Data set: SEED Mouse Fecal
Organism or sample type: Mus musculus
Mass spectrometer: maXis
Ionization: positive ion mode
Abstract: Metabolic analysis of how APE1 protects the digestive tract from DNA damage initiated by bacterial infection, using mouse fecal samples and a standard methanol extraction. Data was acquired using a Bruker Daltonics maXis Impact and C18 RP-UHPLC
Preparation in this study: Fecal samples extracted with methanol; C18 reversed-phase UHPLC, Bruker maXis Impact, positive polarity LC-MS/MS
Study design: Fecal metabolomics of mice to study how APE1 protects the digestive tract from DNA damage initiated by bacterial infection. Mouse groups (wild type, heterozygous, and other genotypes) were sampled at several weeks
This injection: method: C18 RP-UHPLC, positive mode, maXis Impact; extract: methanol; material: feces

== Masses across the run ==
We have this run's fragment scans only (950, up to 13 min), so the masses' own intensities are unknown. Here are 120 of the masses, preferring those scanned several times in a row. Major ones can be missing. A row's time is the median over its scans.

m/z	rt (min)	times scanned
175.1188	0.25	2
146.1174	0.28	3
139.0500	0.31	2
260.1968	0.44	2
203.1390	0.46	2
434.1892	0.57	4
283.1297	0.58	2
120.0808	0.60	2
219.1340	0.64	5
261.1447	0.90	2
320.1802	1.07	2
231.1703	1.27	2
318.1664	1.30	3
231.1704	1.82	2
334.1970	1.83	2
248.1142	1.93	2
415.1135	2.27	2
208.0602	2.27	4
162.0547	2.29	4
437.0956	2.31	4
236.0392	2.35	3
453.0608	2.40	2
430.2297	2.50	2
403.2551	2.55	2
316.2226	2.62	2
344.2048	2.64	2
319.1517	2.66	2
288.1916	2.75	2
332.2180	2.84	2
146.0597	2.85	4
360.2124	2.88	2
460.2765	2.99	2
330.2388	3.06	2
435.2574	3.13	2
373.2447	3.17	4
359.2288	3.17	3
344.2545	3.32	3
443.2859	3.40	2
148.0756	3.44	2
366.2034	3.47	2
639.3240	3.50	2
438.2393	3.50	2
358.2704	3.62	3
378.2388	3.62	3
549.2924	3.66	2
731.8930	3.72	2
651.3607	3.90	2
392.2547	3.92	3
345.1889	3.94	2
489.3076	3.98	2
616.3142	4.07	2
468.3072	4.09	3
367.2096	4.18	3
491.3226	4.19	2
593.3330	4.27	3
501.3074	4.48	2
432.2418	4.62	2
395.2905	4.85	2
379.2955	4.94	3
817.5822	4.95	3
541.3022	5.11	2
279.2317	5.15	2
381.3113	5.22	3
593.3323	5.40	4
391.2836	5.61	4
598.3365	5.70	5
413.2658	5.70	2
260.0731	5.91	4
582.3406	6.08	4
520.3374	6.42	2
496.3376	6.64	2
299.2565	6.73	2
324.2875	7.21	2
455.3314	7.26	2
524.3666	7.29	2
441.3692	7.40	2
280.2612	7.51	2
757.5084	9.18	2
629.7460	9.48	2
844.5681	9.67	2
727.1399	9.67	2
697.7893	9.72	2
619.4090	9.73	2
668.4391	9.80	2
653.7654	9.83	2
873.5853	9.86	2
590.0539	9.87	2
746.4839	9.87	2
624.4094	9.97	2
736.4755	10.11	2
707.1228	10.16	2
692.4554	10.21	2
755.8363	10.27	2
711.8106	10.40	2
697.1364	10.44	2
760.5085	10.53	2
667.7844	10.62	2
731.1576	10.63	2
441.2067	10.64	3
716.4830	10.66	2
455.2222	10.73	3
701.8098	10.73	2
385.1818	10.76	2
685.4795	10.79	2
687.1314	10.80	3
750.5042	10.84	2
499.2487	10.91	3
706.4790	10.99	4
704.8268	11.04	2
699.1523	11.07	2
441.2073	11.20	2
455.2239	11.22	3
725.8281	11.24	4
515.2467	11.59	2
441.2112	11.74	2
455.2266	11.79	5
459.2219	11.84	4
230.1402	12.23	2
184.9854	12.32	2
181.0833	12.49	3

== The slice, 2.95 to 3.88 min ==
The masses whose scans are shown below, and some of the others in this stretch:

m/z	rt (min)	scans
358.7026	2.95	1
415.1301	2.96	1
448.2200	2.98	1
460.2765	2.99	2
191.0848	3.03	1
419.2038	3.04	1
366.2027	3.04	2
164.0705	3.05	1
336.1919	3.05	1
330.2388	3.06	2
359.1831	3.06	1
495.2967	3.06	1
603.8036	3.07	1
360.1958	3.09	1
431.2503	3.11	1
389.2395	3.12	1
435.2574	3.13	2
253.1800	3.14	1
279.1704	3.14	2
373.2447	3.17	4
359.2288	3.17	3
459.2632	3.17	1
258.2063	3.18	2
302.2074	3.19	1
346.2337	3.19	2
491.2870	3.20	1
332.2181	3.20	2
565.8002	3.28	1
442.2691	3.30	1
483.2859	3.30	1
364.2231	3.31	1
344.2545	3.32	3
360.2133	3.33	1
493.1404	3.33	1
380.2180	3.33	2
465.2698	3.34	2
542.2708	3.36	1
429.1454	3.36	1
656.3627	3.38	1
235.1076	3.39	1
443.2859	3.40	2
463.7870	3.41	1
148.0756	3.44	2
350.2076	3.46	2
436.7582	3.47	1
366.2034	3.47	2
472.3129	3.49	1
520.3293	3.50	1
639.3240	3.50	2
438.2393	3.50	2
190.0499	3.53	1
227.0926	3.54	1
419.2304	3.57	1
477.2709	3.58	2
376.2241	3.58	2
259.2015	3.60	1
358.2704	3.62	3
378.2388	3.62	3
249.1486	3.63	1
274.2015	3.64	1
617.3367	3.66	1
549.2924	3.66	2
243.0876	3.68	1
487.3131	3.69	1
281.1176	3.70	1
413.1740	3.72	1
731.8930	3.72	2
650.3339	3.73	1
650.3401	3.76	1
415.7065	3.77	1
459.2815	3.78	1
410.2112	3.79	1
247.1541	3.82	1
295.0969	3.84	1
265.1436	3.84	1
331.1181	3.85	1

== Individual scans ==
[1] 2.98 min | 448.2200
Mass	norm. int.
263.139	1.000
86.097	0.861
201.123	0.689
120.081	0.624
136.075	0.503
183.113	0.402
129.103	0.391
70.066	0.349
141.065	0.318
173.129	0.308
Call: Small ions: 120.081 C8H10N+, 86.097 C5H12N+, 70.066 C4H8N+. No confident formula. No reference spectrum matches.

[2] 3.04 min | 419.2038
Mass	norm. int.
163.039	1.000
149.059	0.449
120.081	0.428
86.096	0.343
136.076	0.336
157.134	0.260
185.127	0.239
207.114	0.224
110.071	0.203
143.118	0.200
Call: Small ions: 120.081 C8H10N+, 86.096 C5H12N+. No confident formula. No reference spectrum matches.

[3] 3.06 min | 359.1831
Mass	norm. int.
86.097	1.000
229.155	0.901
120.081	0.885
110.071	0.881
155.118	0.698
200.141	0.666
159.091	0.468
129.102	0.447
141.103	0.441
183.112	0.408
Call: Small ions: 120.081 C8H10N+, 86.097 C5H12N+. No confident formula. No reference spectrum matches.

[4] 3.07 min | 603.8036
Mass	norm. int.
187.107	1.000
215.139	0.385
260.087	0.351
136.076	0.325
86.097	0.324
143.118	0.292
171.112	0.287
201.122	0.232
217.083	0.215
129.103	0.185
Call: Small ions: 86.097 C5H12N+. No confident formula. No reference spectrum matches.

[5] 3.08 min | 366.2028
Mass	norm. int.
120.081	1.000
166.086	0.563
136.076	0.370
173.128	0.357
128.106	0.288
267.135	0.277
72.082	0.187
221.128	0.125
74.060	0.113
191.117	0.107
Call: Ion C18H28N3O5+, likely [M+H]+ of C18H27N3O5; structure open. Confidence 0.94.
Peak assignments: 72.082 C4H10N+; 74.060 C3H8NO+; 120.081 C8H10N+; 128.106 C7H14NO+; 136.076 C8H10NO+; 166.086 C9H12NO2+; 173.128 C8H17N2O2+; 191.117 C11H15N2O+; 221.128 C12H17N2O2+; 267.135 C13H19N2O4+
Ranked candidates for C18H27N3O5 [M+H]+: Val-Thr-Phe, CC(C)C(N)C(=O)NC(C(=O)NC(Cc1ccccc1)C(=O)O)C(C)O 0.11; Thr-Val-Phe, CC(C)C(NC(=O)C(N)C(C)O)C(=O)NC(Cc1ccccc1)C(=O)O 0.07; none of these 0.82

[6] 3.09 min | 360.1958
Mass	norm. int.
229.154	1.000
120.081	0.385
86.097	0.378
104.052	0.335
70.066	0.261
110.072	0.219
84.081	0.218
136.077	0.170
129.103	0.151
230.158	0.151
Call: Best ion formula, uncertain: C16H30N3O4S+. Confidence 0.56.
Peak assignments: 70.066 C4H8N+; 84.081 C5H10N+; 86.097 C5H12N+; 104.052 C4H10NS+; 110.072 C5H8N3+; 120.081 C8H10N+; 129.103 C6H13N2O+; 136.077 C5H14NOS+; 229.154 C11H21N2O3+
Ranked candidates for C16H29N3O4S [M+H]+: Met-Pro-Ile, CCC(C)C(NC(=O)C1CCCN1C(=O)C(N)CCSC)C(=O)O 0.34; CSCCC(N)C(=O)N1CCC(C(=O)NC(C(=O)O)C(C)C)CC1 0.09; Met-Pro-Leu, CSCCC(N)C(=O)N1CCCC1C(=O)NC(CC(C)C)C(=O)O 0.04; none of these 0.53

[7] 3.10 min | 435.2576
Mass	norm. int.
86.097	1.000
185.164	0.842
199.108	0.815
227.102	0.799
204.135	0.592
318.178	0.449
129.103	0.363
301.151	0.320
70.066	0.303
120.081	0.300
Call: Small ions: 120.081 C8H10N+, 86.097 C5H12N+, 70.066 C4H8N+. No confident formula. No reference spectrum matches.

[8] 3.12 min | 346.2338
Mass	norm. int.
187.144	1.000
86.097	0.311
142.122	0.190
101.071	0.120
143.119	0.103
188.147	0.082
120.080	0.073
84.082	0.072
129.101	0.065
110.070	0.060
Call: Ion C16H32N3O5+, likely [M+H]+ of C16H31N3O5; structure open. Confidence 0.97. Likely class: Polypeptides.
Peak assignments: 84.082 C5H10N+; 86.097 C5H12N+; 101.071 C4H9N2O+; 110.070 C5H8N3+; 120.080 C8H10N+; 129.101 C6H13N2O+; 142.122 C8H16NO+; 143.119 C7H15N2O+; 187.144 C9H19N2O2+
Ranked candidates for C16H31N3O5 [M+H]+: Thr-Ile-Leu, CCC(C)C(NC(=O)C(N)C(C)O)C(=O)NC(CC(C)C)C(=O)O 0.10; Thr-Ile-Ile, CCC(C)C(NC(=O)C(NC(=O)C(N)C(C)O)C(C)CC)C(=O)O 0.08; Thr-Leu-Ile, CCC(C)C(NC(=O)C(CC(C)C)NC(=O)C(N)C(C)O)C(=O)O 0.05; Thr-Leu-Leu, CC(C)CC(NC(=O)C(CC(C)C)NC(=O)C(N)C(C)O)C(=O)O 0.04; none of these 0.73

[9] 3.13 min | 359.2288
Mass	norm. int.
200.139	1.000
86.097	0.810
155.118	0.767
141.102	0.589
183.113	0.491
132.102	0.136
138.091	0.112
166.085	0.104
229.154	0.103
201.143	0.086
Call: Ion C16H31N4O5+, likely [M+H]+ of C16H30N4O5; structure open. Confidence 0.98. Likely class: Polypeptides.
Peak assignments: 86.097 C5H12N+; 132.102 C6H14NO2+; 138.091 C8H12NO+; 141.102 C7H13N2O+; 155.118 C8H15N2O+; 166.085 C9H12NO2+; 183.113 C9H15N2O2+; 200.139 C9H18N3O2+; 229.154 C11H21N2O3+

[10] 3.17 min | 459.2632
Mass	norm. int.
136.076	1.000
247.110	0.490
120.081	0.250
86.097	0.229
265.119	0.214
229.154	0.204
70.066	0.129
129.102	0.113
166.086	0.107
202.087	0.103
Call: Small ions: 120.081 C8H10N+, 86.097 C5H12N+, 70.066 C4H8N+. No confident formula. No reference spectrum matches.

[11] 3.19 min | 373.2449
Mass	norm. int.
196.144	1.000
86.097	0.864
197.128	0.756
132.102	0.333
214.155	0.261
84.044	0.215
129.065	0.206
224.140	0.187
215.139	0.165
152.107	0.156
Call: Ion C17H33N4O5+, likely [M+H]+ of C17H32N4O5; structure open. This scan alone may not settle the call. Confidence 0.92.
Peak assignments: 84.044 C4H6NO+; 86.097 C5H12N+; 129.065 C5H9N2O2+; 132.102 C6H14NO2+; 152.107 C9H14NO+; 196.144 C10H18N3O+; 197.128 C10H17N2O2+; 214.155 C10H20N3O2+; 215.139 C10H19N2O3+; 224.140 C11H18N3O2+

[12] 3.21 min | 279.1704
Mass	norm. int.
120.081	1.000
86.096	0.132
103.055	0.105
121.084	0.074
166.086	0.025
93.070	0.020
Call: [M+H]+ of C15H22N2O3; a weak lead is H-Phe-Leu-OH, CC(C)CC(NC(=O)C(N)Cc1ccccc1)C(=O)O or something close to it. Confidence 0.55. Likely class: Carboxylic acids and derivatives.
Peak assignments: 86.096 C5H12N+; 103.055 C8H7+; 120.081 C8H10N+

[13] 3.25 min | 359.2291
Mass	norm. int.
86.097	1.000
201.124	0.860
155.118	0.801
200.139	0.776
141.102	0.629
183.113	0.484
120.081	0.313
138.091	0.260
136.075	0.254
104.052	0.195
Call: [M+H]+ of C16H30N4O5; a weak lead is Asn-Ile-Leu, CCC(C)C(NC(=O)C(N)CC(N)=O)C(=O)NC(CC(C)C)C(=O)O or something close to it. Confidence 0.52. Likely class: Polypeptides.
Peak assignments: 86.097 C5H12N+; 120.081 C8H10N+; 136.075 C8H10NO+; 138.091 C8H12NO+; 141.102 C7H13N2O+; 155.118 C8H15N2O+; 183.113 C9H15N2O2+; 200.139 C9H18N3O2+; 201.124 C9H17N2O3+

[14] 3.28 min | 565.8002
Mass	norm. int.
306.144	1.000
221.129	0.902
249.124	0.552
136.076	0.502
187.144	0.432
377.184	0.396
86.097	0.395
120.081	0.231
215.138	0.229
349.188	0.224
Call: Small ions: 120.081 C8H10N+, 86.097 C5H12N+. No confident formula. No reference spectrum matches.

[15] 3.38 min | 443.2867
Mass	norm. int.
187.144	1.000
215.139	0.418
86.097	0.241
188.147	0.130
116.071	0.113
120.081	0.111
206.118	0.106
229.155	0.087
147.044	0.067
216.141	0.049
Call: Best ion formula, uncertain: C21H39N4O6+. Confidence 0.69.
Peak assignments: 86.097 C5H12N+; 116.071 C5H10NO2+; 120.081 C8H10N+; 147.044 C9H7O2+; 187.144 C9H19N2O2+; 206.118 C12H16NO2+; 215.139 C10H19N2O3+; 229.155 C11H21N2O3+

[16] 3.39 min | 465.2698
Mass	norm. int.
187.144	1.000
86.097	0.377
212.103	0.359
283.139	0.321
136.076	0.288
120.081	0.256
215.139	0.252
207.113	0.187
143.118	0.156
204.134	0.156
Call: Ion C23H37N4O6+, likely [M+H]+ of C23H36N4O6; structure open. Confidence 0.90. Likely class: Polypeptides. This scan alone may not settle the call.
Peak assignments: 86.097 C5H12N+; 120.081 C8H10N+; 136.076 C8H10NO+; 143.118 C7H15N2O+; 187.144 C9H19N2O2+; 204.134 C8H18N3O3+; 207.113 C11H15N2O2+; 212.103 C9H14N3O3+; 215.139 C10H19N2O3+; 283.139 C12H19N4O4+
Ranked candidates for C23H36N4O6 [M+H]+: CCC(C)C(NC(=O)C(N)CO)C(=O)NC(C(=O)NC(Cc1ccccc1)C(=O)O)C(C)C (in silico) 0.07; CC(C)CC(NC(=O)C(N)CO)C(=O)NC(C(=O)NC(Cc1ccccc1)C(=O)O)C(C)C (in silico) 0.03; none of these 0.90

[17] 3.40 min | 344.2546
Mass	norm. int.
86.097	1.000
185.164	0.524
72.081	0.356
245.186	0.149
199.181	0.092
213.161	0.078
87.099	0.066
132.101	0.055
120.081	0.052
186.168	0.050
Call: Ion C17H34N3O4+, likely [M+H]+ of C17H33N3O4; structure open. Confidence 0.96. Likely class: Polypeptides.
Peak assignments: 72.081 C4H10N+; 86.097 C5H12N+; 120.081 C8H10N+; 132.101 C6H14NO2+; 185.164 C10H21N2O+; 199.181 C11H23N2O+; 213.161 C11H21N2O2+; 245.186 C12H25N2O3+
Ranked candidates for C17H33N3O4 [M+H]+: Val-Ile-Ile, CCC(C)C(NC(=O)C(NC(=O)C(N)C(C)C)C(C)CC)C(=O)O 0.06; Val-Ile-Leu, CCC(C)C(NC(=O)C(N)C(C)C)C(=O)NC(CC(C)C)C(=O)O 0.04; Val-Leu-Ile, CCC(C)C(NC(=O)C(CC(C)C)NC(=O)C(N)C(C)C)C(=O)O 0.03; none of these 0.87

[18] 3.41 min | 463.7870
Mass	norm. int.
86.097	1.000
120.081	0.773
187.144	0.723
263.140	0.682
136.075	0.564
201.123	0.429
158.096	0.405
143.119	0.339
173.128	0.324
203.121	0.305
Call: Small ions: 158.096 C11H12N+, 143.119 C7H15N2O+, 120.081 C8H10N+, 86.097 C5H12N+. No confident formula. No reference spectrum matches.

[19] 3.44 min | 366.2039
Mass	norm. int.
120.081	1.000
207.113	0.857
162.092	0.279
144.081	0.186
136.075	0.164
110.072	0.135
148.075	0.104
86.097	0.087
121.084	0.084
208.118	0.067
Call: Ion C18H28N3O5+, likely [M+H]+ of C18H27N3O5; structure open. Confidence 0.96. Likely class: Polypeptides.
Peak assignments: 86.097 C5H12N+; 120.081 C8H10N+; 136.075 C8H10NO+; 144.081 C10H10N+; 148.075 C9H10NO+; 162.092 C10H12NO+; 207.113 C11H15N2O2+
Ranked candidates for C18H27N3O5 [M+H]+: Ser-Phe-Leu, CC(C)CC(NC(=O)C(Cc1ccccc1)NC(=O)C(N)CO)C(=O)O 0.23; Ser-Phe-Ile, CCC(C)C(NC(=O)C(Cc1ccccc1)NC(=O)C(N)CO)C(=O)O 0.15; none of these 0.62

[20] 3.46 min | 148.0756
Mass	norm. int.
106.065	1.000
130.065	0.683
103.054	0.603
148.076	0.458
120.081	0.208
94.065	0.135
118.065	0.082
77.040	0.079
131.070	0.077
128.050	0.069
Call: Likely O=C1CCc2ccccc2N1 (C9H9NO, [M+H]+). Confidence 0.82. Likely class: Quinolines and derivatives.
Peak assignments: 94.065 C6H8N+; 103.054 C8H7+; 106.065 C7H8N+; 118.065 C8H8N+; 120.081 C8H10N+; 130.065 C9H8N+; 148.076 C9H10NO+ (precursor)
Ranked candidates for C9H9NO [M+H]+: O=C1CCc2ccccc2N1 0.82; none of these 0.18

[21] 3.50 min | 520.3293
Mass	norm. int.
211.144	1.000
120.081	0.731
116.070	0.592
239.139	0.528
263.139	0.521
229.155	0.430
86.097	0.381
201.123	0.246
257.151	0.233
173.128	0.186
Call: Small ions: 120.081 C8H10N+, 116.070 C5H10NO2+, 86.097 C5H12N+. No confident formula. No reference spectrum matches.

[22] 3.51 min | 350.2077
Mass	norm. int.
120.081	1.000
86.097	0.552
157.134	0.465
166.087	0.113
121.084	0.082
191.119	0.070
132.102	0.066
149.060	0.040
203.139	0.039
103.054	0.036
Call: [M+H]+ of C18H27N3O4; a weak lead is Ala-Leu-Phe, CC(C)CC(NC(=O)C(C)N)C(=O)NC(Cc1ccccc1)C(=O)O or something close to it. Confidence 0.53. Likely class: Polypeptides.
Peak assignments: 86.097 C5H12N+; 120.081 C8H10N+; 132.102 C6H14NO2+; 149.060 C9H9O2+; 157.134 C8H17N2O+; 166.087 C9H12NO2+; 191.119 C11H15N2O+
Ranked candidates for C18H27N3O4 [M+H]+: Ala-Leu-Phe, CC(C)CC(NC(=O)C(C)N)C(=O)NC(Cc1ccccc1)C(=O)O 0.40; Ala-Ile-Phe, CCC(C)C(NC(=O)C(C)N)C(=O)NC(Cc1ccccc1)C(=O)O 0.04; Ala-Phe-Leu, CC(C)CC(NC(=O)C(Cc1ccccc1)NC(=O)C(C)N)C(=O)O 0.03; none of these 0.53

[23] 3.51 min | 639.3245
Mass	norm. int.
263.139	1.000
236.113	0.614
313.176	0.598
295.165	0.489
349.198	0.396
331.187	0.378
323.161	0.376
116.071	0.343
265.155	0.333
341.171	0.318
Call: Ion C30H47N4O11+, likely [M+H]+ of C30H46N4O11; structure open. This scan alone may not settle the call. Confidence 0.85.
Peak assignments: 116.071 C5H10NO2+; 236.113 C9H18NO6+; 263.139 C14H19N2O3+; 265.155 C14H21N2O3+
Ranked candidates for C30H46N4O11 [M+H]+: CC(C)CC(NC(=O)C(NCC(=O)C(O)C(O)C(O)CO)C(C)O)C(=O)NC(Cc1ccccc1)C(=O)N1CCCC1C(=O)O (in silico) 0.07; CCC(C)C(NC(=O)C(NCC(=O)C(O)C(O)C(O)CO)C(C)O)C(=O)NC(Cc1ccccc1)C(=O)N1CCCC1C(=O)O (in silico) 0.07; none of these 0.86

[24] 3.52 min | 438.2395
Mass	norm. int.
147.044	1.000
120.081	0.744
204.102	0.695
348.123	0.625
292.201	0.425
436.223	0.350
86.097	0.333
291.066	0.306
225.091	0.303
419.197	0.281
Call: [M+H]+ of C25H31N3O4; a weak lead is Dicoumaroyl Spermidine, O=C(C=Cc1ccc(O)cc1)NCCCCNCCCNC(=O)C=Cc1ccc(O)cc1 or something close to it. This scan alone may not settle the call. Confidence 0.68.
Peak assignments: 86.097 C5H12N+; 120.081 C8H10N+; 147.044 C9H7O2+; 204.102 C12H14NO2+; 225.091 C15H13O2+; 292.201 C16H26N3O2+
Ranked candidates for C25H31N3O4 [M+H]+: Dicoumaroyl Spermidine, O=C(C=Cc1ccc(O)cc1)NCCCCNCCCNC(=O)C=Cc1ccc(O)cc1 0.43; O=C1CC(c2ccc(O)cc2)NCCCN(C(=O)C=Cc2ccc(O)cc2)CCCCN1 0.17; none of these 0.40

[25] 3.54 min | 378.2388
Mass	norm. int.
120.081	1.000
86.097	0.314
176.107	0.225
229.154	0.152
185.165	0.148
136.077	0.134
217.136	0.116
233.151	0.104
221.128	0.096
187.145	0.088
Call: [M+H]+ of C20H31N3O4; a weak lead is Ile-Phe-Val, CCC(C)C(N)C(=O)NC(Cc1ccccc1)C(=O)NC(C(=O)O)C(C)C or something close to it. Confidence 0.51.
Peak assignments: 86.097 C5H12N+; 120.081 C8H10N+; 136.077 C8H10NO+; 176.107 C11H14NO+; 185.165 C10H21N2O+; 187.145 C9H19N2O2+; 221.128 C12H17N2O2+; 229.154 C11H21N2O3+

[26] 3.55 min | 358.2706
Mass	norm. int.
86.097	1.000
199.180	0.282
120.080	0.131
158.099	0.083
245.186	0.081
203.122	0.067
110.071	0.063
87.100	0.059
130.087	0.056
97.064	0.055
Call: [M+H]+ of C18H35N3O4; a weak lead is Leu-leu-leu, CC(C)CC(N)C(=O)NC(CC(C)C)C(=O)NC(CC(C)C)C(=O)O or something close to it. Confidence 0.51.
Peak assignments: 86.097 C5H12N+; 97.064 C6H9O+; 110.071 C5H8N3+; 120.080 C8H10N+; 130.087 C6H12NO2+; 199.180 C11H23N2O+; 245.186 C12H25N2O3+
Ranked candidates for C18H35N3O4 [M+H]+: Leu-leu-leu, CC(C)CC(N)C(=O)NC(CC(C)C)C(=O)NC(CC(C)C)C(=O)O 0.19; Ile-Ile-Ile, CCC(C)C(N)C(=O)NC(C(=O)NC(C(=O)O)C(C)CC)C(C)CC 0.05; none of these 0.76

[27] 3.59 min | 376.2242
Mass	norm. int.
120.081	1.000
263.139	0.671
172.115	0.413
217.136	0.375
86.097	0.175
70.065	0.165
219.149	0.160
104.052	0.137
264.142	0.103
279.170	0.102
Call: Ion C17H34N3O4S+, likely [M+H]+ of C17H33N3O4S; structure open. This scan alone may not settle the call. Confidence 0.70.
Peak assignments: 70.065 C4H8N+; 86.097 C5H12N+; 104.052 C4H10NS+; 120.081 C8H10N+; 172.115 C9H18NS+; 217.136 C10H21N2OS+

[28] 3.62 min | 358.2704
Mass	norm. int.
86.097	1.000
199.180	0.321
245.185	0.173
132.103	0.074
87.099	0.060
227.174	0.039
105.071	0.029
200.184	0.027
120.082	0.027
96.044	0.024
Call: Ion C18H36N3O4+, likely [M+H]+ of C18H35N3O4; structure open. Confidence 0.95.
Peak assignments: 86.097 C5H12N+; 132.103 C6H14NO2+; 199.180 C11H23N2O+; 245.185 C12H25N2O3+
Ranked candidates for C18H35N3O4 [M+H]+: Leu-leu-leu, CC(C)CC(N)C(=O)NC(CC(C)C)C(=O)NC(CC(C)C)C(=O)O 0.15; Ile-Ile-Ile, CCC(C)C(N)C(=O)NC(C(=O)NC(C(=O)O)C(C)CC)C(C)CC 0.04; none of these 0.81

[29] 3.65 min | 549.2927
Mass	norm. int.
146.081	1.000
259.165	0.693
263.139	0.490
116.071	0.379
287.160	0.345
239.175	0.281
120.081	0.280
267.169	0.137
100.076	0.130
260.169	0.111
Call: Small ions: 120.081 C8H10N+, 116.071 C5H10NO2+. No confident formula. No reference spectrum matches.

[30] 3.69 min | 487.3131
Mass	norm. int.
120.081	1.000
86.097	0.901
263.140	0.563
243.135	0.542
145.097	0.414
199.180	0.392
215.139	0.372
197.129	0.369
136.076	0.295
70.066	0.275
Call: Best ion formula, uncertain: C23H43N4O7+. Confidence 0.66.
Peak assignments: 70.066 C4H8N+; 86.097 C5H12N+; 120.081 C8H10N+; 136.076 C8H10NO+; 145.097 C6H13N2O2+; 197.129 C10H17N2O2+; 199.180 C11H23N2O+; 215.139 C10H19N2O3+

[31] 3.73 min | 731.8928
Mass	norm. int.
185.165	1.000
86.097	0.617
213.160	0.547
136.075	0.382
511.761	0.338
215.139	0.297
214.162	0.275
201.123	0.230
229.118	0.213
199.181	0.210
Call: Small ions: 86.097 C5H12N+. No confident formula. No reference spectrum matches.

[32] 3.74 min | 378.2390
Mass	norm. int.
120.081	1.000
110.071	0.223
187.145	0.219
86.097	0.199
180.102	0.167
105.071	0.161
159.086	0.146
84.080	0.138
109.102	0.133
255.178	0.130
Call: Ion C20H32N3O4+, likely [M+H]+ of C20H31N3O4; structure open. This scan alone may not settle the call. Confidence 0.75.
Peak assignments: 84.080 C5H10N+; 86.097 C5H12N+; 105.071 C8H9+; 109.102 C8H13+; 110.071 C5H8N3+; 120.081 C8H10N+; 180.102 C10H14NO2+; 187.145 C9H19N2O2+
Ranked candidates for C20H31N3O4 [M+H]+: Phe-Val-Ile, CCC(C)C(NC(=O)C(NC(=O)C(N)Cc1ccccc1)C(C)C)C(=O)O 0.29; Phe-Val-Leu, CC(C)CC(NC(=O)C(NC(=O)C(N)Cc1ccccc1)C(C)C)C(=O)O 0.07; none of these 0.64

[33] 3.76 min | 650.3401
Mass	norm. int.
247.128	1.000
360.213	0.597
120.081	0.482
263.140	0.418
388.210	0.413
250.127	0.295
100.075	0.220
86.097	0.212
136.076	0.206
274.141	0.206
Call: Ion C31H48N5O10+, likely [M+H]+ of C31H47N5O10; structure open. This scan alone may not settle the call. Confidence 0.75.
Peak assignments: 86.097 C5H12N+; 100.075 C5H10NO+; 120.081 C8H10N+; 136.076 C8H10NO+; 247.128 C10H19N2O5+; 263.140 C14H19N2O3+

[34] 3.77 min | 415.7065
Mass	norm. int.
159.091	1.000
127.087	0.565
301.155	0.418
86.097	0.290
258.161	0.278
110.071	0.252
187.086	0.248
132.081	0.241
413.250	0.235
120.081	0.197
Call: Small ions: 132.081 C9H10N+, 86.097 C5H12N+. No confident formula. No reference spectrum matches.

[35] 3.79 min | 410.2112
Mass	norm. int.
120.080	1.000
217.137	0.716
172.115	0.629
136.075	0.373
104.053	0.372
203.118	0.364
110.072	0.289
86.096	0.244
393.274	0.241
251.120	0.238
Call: Small ions: 86.096 C5H12N+. No confident formula. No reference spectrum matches.

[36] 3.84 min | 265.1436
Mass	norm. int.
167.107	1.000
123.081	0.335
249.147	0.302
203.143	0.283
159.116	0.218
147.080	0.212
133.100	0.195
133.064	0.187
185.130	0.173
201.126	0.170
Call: Composition C15H21O4+; not identified further. Confidence 1.00.
Peak assignments: 123.081 C8H11O+; 133.064 C9H9O+; 133.100 C10H13+; 147.080 C10H11O+; 159.116 C12H15+; 167.107 C10H15O2+; 201.126 C14H17O+; 203.143 C14H19O+

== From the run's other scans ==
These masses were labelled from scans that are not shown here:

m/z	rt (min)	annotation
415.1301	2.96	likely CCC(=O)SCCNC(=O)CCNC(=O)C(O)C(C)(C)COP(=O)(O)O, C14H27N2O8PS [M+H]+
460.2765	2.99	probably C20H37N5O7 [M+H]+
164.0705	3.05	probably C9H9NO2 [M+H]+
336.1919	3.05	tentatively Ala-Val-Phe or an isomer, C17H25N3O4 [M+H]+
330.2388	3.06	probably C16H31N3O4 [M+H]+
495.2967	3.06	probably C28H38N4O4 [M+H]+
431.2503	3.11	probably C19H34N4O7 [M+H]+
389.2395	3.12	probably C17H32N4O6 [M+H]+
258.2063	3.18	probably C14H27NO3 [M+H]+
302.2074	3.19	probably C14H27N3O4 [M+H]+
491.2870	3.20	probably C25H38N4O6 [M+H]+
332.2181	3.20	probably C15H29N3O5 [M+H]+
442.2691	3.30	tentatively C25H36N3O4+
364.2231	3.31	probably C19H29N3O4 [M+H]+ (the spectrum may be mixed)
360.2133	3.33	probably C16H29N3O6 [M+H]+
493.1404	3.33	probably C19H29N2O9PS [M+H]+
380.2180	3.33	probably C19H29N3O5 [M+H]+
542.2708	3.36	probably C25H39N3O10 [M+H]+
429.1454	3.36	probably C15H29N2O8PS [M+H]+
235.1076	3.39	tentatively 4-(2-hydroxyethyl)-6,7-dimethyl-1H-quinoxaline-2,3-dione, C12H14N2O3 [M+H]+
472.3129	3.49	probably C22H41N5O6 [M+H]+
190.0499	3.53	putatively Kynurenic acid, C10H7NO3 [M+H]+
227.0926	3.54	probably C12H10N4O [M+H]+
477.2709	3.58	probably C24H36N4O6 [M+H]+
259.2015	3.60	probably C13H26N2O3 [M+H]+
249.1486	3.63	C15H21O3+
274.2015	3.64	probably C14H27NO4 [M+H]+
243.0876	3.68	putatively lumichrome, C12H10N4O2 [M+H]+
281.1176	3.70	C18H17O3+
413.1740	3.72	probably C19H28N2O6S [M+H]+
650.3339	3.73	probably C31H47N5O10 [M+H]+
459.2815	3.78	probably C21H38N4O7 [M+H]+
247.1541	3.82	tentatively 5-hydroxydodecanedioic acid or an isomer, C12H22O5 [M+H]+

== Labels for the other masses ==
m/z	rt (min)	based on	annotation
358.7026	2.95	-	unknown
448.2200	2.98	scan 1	unknown
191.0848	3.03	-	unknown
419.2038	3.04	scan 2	unknown
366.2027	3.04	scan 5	probably C18H27N3O5 [M+H]+
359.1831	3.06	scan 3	unknown
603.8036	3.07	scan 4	unknown
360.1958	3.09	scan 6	tentatively C16H30N3O4S+
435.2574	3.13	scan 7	unknown
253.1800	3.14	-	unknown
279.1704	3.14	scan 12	tentatively H-Phe-Leu-OH or an isomer, C15H22N2O3 [M+H]+
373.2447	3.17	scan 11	probably C17H32N4O5 [M+H]+
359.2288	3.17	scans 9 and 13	tentatively Asn-Ile-Leu or an isomer, C16H30N4O5 [M+H]+
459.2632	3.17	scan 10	unknown
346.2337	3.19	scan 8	probably C16H31N3O5 [M+H]+
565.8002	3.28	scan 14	unknown
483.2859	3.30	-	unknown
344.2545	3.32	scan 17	probably C17H33N3O4 [M+H]+
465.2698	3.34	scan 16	probably C23H36N4O6 [M+H]+
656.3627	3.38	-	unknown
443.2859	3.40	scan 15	tentatively C21H39N4O6+
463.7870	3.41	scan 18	unknown
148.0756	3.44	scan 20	likely O=C1CCc2ccccc2N1, C9H9NO [M+H]+
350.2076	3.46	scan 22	tentatively Ala-Leu-Phe or an isomer, C18H27N3O4 [M+H]+
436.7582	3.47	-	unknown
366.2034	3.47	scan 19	probably C18H27N3O5 [M+H]+
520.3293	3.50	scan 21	unknown
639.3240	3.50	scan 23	probably C30H46N4O11 [M+H]+
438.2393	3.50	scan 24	tentatively Dicoumaroyl Spermidine or an isomer, C25H31N3O4 [M+H]+
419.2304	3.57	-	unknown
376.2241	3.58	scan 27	probably C17H33N3O4S [M+H]+
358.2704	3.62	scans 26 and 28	tentatively Leu-leu-leu or an isomer, C18H35N3O4 [M+H]+
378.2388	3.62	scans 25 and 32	tentatively Ile-Phe-Val or an isomer, C20H31N3O4 [M+H]+
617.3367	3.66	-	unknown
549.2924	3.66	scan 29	unknown
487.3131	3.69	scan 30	tentatively C23H43N4O7+
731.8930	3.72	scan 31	unknown
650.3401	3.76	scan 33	probably C31H47N5O10 [M+H]+
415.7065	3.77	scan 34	unknown
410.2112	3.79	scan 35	unknown
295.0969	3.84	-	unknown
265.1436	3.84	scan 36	C15H21O4+
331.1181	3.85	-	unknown